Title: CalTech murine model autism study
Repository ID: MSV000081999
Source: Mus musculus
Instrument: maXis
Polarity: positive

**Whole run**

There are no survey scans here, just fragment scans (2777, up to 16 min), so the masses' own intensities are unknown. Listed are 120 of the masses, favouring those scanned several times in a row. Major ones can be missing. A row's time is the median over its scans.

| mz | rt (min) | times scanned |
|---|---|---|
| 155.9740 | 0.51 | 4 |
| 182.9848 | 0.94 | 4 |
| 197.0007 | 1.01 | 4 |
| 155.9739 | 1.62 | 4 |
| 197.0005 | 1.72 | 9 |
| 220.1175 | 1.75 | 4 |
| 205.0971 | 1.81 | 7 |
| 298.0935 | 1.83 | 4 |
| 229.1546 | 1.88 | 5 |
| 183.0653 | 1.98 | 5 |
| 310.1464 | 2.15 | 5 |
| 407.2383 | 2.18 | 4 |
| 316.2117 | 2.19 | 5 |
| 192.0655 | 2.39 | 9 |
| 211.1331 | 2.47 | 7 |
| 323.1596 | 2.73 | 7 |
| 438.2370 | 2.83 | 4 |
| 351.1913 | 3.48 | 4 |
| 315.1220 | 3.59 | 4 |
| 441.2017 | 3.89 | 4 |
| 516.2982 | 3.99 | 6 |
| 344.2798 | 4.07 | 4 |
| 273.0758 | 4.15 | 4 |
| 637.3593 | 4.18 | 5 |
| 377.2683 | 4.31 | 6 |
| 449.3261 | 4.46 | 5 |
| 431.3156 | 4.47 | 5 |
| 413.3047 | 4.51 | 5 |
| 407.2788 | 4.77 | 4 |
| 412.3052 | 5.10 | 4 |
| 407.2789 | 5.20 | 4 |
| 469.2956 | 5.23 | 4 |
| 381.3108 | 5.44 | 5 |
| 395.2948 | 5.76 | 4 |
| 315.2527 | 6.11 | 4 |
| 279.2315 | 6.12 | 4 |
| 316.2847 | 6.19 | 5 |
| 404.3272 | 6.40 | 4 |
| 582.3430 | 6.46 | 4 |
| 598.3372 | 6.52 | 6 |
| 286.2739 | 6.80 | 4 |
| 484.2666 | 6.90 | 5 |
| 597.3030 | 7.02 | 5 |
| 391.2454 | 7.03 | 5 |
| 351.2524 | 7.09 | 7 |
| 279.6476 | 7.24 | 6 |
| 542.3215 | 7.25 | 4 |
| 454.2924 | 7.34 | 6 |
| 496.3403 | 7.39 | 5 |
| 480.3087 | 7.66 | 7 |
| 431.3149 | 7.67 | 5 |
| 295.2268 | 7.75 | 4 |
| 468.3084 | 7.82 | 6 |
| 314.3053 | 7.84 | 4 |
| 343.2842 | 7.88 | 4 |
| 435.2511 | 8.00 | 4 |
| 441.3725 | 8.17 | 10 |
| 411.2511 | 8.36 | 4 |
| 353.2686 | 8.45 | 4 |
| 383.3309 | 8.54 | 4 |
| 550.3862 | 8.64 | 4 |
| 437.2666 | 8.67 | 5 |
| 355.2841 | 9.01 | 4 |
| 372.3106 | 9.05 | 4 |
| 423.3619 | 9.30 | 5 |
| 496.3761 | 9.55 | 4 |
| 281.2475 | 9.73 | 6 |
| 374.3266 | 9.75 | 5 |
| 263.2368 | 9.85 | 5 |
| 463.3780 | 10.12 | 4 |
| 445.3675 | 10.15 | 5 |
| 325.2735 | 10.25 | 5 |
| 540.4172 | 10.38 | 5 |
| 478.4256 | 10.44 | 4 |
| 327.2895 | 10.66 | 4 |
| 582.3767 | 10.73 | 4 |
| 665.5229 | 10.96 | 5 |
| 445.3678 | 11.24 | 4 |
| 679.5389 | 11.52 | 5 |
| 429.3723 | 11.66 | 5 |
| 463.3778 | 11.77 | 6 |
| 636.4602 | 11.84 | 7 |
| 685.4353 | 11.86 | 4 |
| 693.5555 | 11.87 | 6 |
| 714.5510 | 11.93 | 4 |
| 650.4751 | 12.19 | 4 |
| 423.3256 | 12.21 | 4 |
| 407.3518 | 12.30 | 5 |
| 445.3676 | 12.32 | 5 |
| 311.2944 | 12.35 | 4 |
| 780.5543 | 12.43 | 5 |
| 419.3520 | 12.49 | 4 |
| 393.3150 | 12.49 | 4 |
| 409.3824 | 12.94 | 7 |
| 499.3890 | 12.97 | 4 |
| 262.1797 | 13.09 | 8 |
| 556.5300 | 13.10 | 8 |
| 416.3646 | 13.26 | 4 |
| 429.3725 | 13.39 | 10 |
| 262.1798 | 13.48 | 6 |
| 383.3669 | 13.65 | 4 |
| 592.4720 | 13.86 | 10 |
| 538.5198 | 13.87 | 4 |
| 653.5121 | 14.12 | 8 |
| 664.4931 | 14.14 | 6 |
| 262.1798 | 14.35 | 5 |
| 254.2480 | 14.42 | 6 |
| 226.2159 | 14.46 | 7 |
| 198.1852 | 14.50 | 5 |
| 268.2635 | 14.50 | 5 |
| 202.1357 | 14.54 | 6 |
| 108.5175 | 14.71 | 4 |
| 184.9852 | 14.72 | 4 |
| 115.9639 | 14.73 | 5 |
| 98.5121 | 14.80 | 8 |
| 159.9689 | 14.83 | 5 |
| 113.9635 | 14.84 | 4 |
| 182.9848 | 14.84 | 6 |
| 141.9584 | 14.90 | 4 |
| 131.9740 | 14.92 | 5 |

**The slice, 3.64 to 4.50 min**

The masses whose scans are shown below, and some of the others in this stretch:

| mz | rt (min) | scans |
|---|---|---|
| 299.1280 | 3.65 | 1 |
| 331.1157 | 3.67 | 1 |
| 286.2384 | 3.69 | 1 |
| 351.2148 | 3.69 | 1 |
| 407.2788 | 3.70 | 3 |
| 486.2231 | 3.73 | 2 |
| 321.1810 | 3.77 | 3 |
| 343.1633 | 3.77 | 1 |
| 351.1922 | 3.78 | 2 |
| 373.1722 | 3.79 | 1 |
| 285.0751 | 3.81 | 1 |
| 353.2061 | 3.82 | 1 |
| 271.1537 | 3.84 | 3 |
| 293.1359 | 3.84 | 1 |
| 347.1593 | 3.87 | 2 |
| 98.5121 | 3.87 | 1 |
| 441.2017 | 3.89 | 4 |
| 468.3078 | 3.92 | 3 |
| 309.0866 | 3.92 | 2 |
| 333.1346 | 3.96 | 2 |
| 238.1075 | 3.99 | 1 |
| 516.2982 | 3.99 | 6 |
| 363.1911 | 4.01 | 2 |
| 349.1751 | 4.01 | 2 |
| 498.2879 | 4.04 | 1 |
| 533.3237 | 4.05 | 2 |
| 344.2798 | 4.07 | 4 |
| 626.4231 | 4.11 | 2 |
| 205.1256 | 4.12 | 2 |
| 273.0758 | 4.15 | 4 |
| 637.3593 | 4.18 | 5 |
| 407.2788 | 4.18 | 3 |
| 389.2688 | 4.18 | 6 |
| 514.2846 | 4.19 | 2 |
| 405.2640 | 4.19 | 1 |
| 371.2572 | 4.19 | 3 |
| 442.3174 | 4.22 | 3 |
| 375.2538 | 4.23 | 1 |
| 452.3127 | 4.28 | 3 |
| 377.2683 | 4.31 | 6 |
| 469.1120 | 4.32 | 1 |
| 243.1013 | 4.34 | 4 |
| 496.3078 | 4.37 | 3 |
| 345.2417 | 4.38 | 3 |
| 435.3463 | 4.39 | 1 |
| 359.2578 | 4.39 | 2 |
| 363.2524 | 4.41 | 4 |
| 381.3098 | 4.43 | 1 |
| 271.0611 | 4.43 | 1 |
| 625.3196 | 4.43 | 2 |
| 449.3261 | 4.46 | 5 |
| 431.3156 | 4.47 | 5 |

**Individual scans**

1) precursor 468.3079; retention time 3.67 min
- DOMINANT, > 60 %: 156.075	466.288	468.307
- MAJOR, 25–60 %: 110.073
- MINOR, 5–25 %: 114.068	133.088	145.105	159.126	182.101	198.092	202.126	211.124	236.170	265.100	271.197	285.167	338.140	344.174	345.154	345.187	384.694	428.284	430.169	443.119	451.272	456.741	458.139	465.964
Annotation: Composition C22H47NO7P+; not identified further. A better scan would help confirm this. Much of the strong signal is not assigned to this ion.

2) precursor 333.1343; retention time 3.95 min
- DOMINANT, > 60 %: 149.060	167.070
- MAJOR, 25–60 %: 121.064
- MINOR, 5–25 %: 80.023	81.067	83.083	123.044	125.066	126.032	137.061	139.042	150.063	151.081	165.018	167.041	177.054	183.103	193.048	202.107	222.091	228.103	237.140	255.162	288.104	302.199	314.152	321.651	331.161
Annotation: Ion formula probably C18H21O6+. A better scan would help confirm this. Confidence 0.74.

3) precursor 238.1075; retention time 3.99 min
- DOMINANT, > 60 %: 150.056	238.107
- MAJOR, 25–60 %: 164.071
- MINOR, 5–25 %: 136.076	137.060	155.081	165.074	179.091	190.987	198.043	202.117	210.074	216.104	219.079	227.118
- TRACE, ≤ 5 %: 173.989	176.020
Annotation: Likely formula C12H15NO4 ([M+H]+, ion C12H16NO4+). Confidence 0.79.

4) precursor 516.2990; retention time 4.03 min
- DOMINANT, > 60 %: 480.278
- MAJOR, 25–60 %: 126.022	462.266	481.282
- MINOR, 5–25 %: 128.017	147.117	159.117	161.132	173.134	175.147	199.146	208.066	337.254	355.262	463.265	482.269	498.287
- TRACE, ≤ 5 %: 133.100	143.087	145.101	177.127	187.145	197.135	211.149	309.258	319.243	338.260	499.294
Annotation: Fragments: 480.278 C26H42NO5S+, 462.266 C26H40NO4S+, 355.262 C24H35O2+, 337.254 C24H33O+, 159.117 C12H15+, 126.022 C2H8NO3S+. Level 3: C26H45NO7S | [M+H]+ | taurohyocholic acid or isomer | CC(CCC(=O)NCCS(=O)(=O)O)C1CCC2C3C(O)C(O)C4CC(O)CCC4(C)C3CCC12C

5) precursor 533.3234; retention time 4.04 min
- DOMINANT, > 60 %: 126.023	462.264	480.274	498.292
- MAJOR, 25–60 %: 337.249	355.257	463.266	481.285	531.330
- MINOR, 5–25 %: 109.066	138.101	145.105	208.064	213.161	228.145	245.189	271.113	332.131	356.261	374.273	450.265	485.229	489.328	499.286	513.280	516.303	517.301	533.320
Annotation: Elutes with scan 4, and the two masses fit one molecule, C26H45NO7S, as [M+H]+ there and [M+NH4]+ here. So this ion is probably C26H49N2O7S+.

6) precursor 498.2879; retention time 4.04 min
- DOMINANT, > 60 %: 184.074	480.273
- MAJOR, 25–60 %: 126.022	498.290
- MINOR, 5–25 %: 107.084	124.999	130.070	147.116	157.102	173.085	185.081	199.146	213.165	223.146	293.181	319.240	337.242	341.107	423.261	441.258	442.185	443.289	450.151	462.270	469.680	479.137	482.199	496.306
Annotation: Appears at about the same time as scan 4, and together they fit one molecule, C26H45NO7S, as [M+H]+ there and [M+H-H2O]+ here. From this scan alone: Not annotated.

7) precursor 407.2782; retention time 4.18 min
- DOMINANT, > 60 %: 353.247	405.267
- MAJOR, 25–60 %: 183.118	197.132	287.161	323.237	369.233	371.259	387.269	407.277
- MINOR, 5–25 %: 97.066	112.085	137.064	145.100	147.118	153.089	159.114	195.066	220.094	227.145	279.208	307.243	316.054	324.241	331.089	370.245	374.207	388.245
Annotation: Mass differences fit 3 H2O to 353.247. Composition C24H39O5+; not identified further.

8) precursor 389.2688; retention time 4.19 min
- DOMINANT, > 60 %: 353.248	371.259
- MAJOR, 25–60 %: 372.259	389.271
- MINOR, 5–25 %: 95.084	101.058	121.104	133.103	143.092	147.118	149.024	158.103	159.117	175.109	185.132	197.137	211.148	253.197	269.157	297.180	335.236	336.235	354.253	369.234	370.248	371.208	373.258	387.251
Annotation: Mass differences fit H2O to 371.259, 2 H2O to 353.248. Likely formula C24H36O4 ([M+H]+, ion C24H37O4+). A better scan would help confirm this. Confidence 0.74.
Structure candidates for C24H36O4 [M+H]+, most likely first:
- 3,12-Diketocholanic acid, CC(CCC(=O)O)C1CCC2C3CCC4CC(=O)CCC4(C)C3CC(=O)C12C 0.22
- 3beta-Hydroxy-11-oxo-5beta-chol-8-en-24-oic Acid, CC(CCC(=O)O)C1CCC2C3=C(C(=O)CC21C)C1(C)CCC(O)CC1CC3 0.06
- 3alpha-Hydroxy-15-oxo-5beta-chol-8-en-24-oic Acid, CC(CCC(=O)O)C1CC(=O)C2C3=C(CCC21C)C1(C)CCC(O)CC1CC3 0.04
- not listed 0.68

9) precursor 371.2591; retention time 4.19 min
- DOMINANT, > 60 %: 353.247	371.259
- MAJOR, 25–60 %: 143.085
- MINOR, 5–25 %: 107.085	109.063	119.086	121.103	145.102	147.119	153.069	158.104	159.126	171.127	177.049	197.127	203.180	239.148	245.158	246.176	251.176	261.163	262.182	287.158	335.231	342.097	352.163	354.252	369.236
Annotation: Ion formula probably C24H35O3+. A better scan would help confirm this.

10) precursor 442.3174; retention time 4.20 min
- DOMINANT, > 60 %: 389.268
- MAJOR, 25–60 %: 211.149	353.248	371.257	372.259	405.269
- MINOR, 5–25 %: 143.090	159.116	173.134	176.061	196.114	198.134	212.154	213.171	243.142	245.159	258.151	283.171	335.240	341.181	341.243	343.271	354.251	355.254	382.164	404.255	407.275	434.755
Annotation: Ion formula probably C24H44NO6+. A better scan would help confirm this.

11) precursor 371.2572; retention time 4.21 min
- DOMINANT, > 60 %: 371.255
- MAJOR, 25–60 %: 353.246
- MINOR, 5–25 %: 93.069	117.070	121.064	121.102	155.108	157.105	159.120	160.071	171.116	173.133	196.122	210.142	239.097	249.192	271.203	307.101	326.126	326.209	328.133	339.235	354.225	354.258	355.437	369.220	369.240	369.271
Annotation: Mass differences fit H2O to 353.246. Low-mass fragments fit 173.133 C13H17+, 121.102 C9H13+, 117.070 C9H9+.

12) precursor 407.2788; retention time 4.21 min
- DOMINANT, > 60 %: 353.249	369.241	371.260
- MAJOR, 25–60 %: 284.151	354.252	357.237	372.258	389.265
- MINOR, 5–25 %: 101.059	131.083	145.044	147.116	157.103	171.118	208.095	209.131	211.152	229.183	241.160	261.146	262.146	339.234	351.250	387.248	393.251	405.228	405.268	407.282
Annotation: Assigned product ions: 147.116 C11H15+, 101.059 C5H9O2+. Likely formula C24H38O5 ([M+H]+, ion C24H39O5+).

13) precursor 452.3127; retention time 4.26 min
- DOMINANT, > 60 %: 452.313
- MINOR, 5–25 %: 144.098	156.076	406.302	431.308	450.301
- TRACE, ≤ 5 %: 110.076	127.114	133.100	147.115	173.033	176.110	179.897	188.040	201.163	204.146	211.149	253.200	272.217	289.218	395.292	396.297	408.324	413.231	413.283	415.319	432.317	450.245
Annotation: Mass differences fit CO2 to 408.324. Low-mass fragments fit 156.076 C6H10N3O2+.

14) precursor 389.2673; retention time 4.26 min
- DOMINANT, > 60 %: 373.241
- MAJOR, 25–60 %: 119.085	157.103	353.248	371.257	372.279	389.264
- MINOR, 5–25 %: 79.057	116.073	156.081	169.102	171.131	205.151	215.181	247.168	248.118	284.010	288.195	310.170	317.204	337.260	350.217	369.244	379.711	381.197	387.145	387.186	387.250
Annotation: Mass differences fit H2O to 371.257. Composition C24H37O4+; not identified further. A better scan would help confirm this. Much of the strong signal is not assigned to this ion.

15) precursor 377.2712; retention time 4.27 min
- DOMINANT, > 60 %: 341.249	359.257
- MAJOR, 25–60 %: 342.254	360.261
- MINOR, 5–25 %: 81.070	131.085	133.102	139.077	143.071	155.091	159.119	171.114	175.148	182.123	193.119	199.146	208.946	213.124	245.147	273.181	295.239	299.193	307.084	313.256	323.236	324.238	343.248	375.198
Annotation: Mass differences fit 2 H2O to 341.249, CH2O2 + H2O to 313.256. Low-mass fragments fit 131.085 C10H11+, 81.070 C6H9+.

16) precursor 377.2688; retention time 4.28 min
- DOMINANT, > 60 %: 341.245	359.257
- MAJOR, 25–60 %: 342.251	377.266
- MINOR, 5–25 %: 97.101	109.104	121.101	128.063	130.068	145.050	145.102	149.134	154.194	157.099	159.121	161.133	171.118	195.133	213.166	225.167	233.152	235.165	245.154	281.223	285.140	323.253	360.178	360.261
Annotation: Likely formula C23H36O4 ([M+H]+, ion C23H37O4+).

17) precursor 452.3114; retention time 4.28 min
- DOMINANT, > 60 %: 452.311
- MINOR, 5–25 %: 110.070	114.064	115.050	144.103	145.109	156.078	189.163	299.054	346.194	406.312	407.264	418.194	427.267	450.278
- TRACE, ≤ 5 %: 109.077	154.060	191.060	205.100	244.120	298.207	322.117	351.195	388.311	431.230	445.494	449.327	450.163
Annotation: Peaks explained: 191.060 C13H7N2+, 189.163 C14H21+, 154.060 C6H8N3O2+, 144.103 C7H14NO2+, 115.050 C4H7N2O2+. Ion formula probably C24H42N3O5+.

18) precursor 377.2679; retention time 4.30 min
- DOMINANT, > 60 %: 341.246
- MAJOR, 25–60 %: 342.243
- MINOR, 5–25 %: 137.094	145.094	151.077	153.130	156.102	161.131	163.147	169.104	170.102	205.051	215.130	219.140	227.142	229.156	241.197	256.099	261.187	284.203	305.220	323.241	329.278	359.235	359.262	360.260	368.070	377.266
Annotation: Mass differences fit 2 H2O to 341.246. Composition C23H37O4+; not identified further.

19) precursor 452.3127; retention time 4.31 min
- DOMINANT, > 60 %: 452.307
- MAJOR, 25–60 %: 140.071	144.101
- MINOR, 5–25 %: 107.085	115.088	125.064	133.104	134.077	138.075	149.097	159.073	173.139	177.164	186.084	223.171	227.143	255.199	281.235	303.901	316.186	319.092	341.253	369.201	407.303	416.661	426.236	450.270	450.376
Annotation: Low-mass fragments fit 107.085 C8H11+.

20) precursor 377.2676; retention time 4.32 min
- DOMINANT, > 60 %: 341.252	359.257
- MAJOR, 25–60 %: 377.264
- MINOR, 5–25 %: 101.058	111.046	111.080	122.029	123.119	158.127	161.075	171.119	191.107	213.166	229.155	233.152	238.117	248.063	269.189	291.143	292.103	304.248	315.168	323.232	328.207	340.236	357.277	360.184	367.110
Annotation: Mass differences fit H2O to 359.257. Assigned product ions: 359.257 C23H35O3+, 191.107 C12H15O2+. Ion formula probably C23H37O4+. Much of the strong signal is not assigned to this ion.

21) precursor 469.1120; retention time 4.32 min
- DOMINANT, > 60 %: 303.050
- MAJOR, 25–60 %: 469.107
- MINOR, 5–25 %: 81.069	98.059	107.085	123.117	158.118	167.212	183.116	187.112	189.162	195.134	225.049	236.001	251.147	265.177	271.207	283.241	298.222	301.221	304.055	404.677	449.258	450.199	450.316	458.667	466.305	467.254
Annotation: Low-mass fragments fit 158.118 C8H16NO2+, 123.117 C9H15+, 107.085 C8H11+, 81.069 C6H9+.

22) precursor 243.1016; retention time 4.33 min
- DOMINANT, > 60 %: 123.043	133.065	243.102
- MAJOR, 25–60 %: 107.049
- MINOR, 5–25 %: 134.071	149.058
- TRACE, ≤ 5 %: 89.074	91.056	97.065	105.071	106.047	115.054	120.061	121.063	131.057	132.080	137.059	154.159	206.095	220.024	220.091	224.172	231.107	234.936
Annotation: Likely formula C15H14O3 ([M+H]+, ion C15H15O3+). A better scan would help confirm this. Confidence 0.83.
Structure candidates for C15H14O3 [M+H]+, most likely first:
- Equol, Oc1ccc(C2COc3cc(O)ccc3C2)cc1 0.24
- 3-(3-hydroxyphenyl)-3,4-dihydro-2H-1-benzopyran-7-ol, Oc1cccc(C2COc3cc(O)ccc3C2)c1 0.08
- 7,4'-Dihydroxyflavan, Oc1ccc(C2CCc3ccc(O)cc3O2)cc1 0.03
- not listed 0.65

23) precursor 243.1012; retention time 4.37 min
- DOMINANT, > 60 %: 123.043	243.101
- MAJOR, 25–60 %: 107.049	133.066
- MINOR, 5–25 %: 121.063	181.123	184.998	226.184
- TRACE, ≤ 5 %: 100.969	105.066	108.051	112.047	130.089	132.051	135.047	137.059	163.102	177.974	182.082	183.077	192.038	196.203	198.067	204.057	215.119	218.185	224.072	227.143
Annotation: Likely formula C15H14O3 ([M+H]+, ion C15H15O3+). A better scan would help confirm this. Confidence 0.82.
Structure candidates for C15H14O3 [M+H]+, most likely first:
- Equol, Oc1ccc(C2COc3cc(O)ccc3C2)cc1 0.23
- 3-(3-hydroxyphenyl)-3,4-dihydro-2H-1-benzopyran-7-ol, Oc1cccc(C2COc3cc(O)ccc3C2)c1 0.13
- 7,4'-Dihydroxyflavan, Oc1ccc(C2CCc3ccc(O)cc3O2)cc1 0.03
- not listed 0.61

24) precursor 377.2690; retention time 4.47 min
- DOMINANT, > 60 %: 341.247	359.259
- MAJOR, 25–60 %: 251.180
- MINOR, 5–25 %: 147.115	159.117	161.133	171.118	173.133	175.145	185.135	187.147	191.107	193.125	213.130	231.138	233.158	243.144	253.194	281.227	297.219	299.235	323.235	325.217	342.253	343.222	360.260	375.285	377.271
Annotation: Mass differences fit H2O to 359.259, 2 H2O to 341.247. Ion formula probably C23H37O4+. Confidence 0.81.

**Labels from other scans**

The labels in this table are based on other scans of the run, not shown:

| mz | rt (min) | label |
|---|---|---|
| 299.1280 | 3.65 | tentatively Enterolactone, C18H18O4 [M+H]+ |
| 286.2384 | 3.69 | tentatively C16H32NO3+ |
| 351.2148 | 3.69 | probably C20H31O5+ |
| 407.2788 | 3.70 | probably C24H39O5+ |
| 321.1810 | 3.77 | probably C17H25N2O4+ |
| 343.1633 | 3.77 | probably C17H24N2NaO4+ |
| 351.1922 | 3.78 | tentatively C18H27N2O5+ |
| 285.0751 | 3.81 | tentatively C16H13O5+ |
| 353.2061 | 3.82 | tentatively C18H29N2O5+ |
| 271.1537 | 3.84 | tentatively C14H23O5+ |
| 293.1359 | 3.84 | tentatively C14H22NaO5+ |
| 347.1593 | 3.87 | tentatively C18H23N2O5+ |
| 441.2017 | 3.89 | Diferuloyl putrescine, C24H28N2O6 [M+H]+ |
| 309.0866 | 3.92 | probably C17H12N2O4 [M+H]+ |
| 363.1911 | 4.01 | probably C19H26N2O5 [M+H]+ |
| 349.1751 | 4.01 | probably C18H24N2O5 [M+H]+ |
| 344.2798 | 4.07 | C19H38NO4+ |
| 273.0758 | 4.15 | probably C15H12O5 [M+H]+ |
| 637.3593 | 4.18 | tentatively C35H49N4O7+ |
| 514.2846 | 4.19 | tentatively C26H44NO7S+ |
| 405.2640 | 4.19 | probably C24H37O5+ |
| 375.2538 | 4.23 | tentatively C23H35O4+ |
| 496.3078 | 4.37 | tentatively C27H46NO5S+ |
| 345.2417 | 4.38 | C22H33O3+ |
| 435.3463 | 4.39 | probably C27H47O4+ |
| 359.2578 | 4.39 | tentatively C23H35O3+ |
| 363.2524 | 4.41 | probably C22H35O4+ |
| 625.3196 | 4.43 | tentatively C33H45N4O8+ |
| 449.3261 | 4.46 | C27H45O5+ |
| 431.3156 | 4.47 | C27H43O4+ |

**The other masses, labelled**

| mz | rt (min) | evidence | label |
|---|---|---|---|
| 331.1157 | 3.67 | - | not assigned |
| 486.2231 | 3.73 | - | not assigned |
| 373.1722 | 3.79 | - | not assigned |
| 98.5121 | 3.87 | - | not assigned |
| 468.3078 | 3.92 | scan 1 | probably C22H47NO7P+ (the spectrum may be mixed) |
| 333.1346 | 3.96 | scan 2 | tentatively C18H21O6+ |
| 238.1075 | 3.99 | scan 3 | probably C12H15NO4 [M+H]+ |
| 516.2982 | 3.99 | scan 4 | tentatively taurohyocholic acid or an isomer, C26H45NO7S [M+H]+ |
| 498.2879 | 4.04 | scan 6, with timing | probably [M+H-H2O]+ of the molecule that gives 516.2982 (tentatively taurohyocholic acid or an isomer) |
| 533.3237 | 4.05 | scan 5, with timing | probably [M+NH4]+ of the molecule that gives 516.2982 (tentatively taurohyocholic acid or an isomer) |
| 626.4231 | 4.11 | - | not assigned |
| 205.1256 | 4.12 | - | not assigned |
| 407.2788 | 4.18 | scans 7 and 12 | probably C24H38O5 [M+H]+ |
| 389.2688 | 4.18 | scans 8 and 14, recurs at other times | probably C24H36O4 [M+H]+ (perhaps background, or a peak's tail) |
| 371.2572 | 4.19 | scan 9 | tentatively C24H35O3+ |
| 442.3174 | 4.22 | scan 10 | tentatively C24H44NO6+ |
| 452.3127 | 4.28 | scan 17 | tentatively C24H42N3O5+ |
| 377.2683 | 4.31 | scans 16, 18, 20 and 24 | probably C23H36O4 [M+H]+ |
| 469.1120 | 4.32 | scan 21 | not assigned |
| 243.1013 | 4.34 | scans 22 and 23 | probably C15H14O3 [M+H]+ |
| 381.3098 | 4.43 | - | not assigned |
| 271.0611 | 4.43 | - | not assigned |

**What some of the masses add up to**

- At 3.99 min, 3 masses probably come from one molecule, tentatively taurohyocholic acid or an isomer (C26H45NO7S): 516.2982 [M+H]+, 533.3237 [M+NH4]+ and 498.2879 [M+H-H2O]+.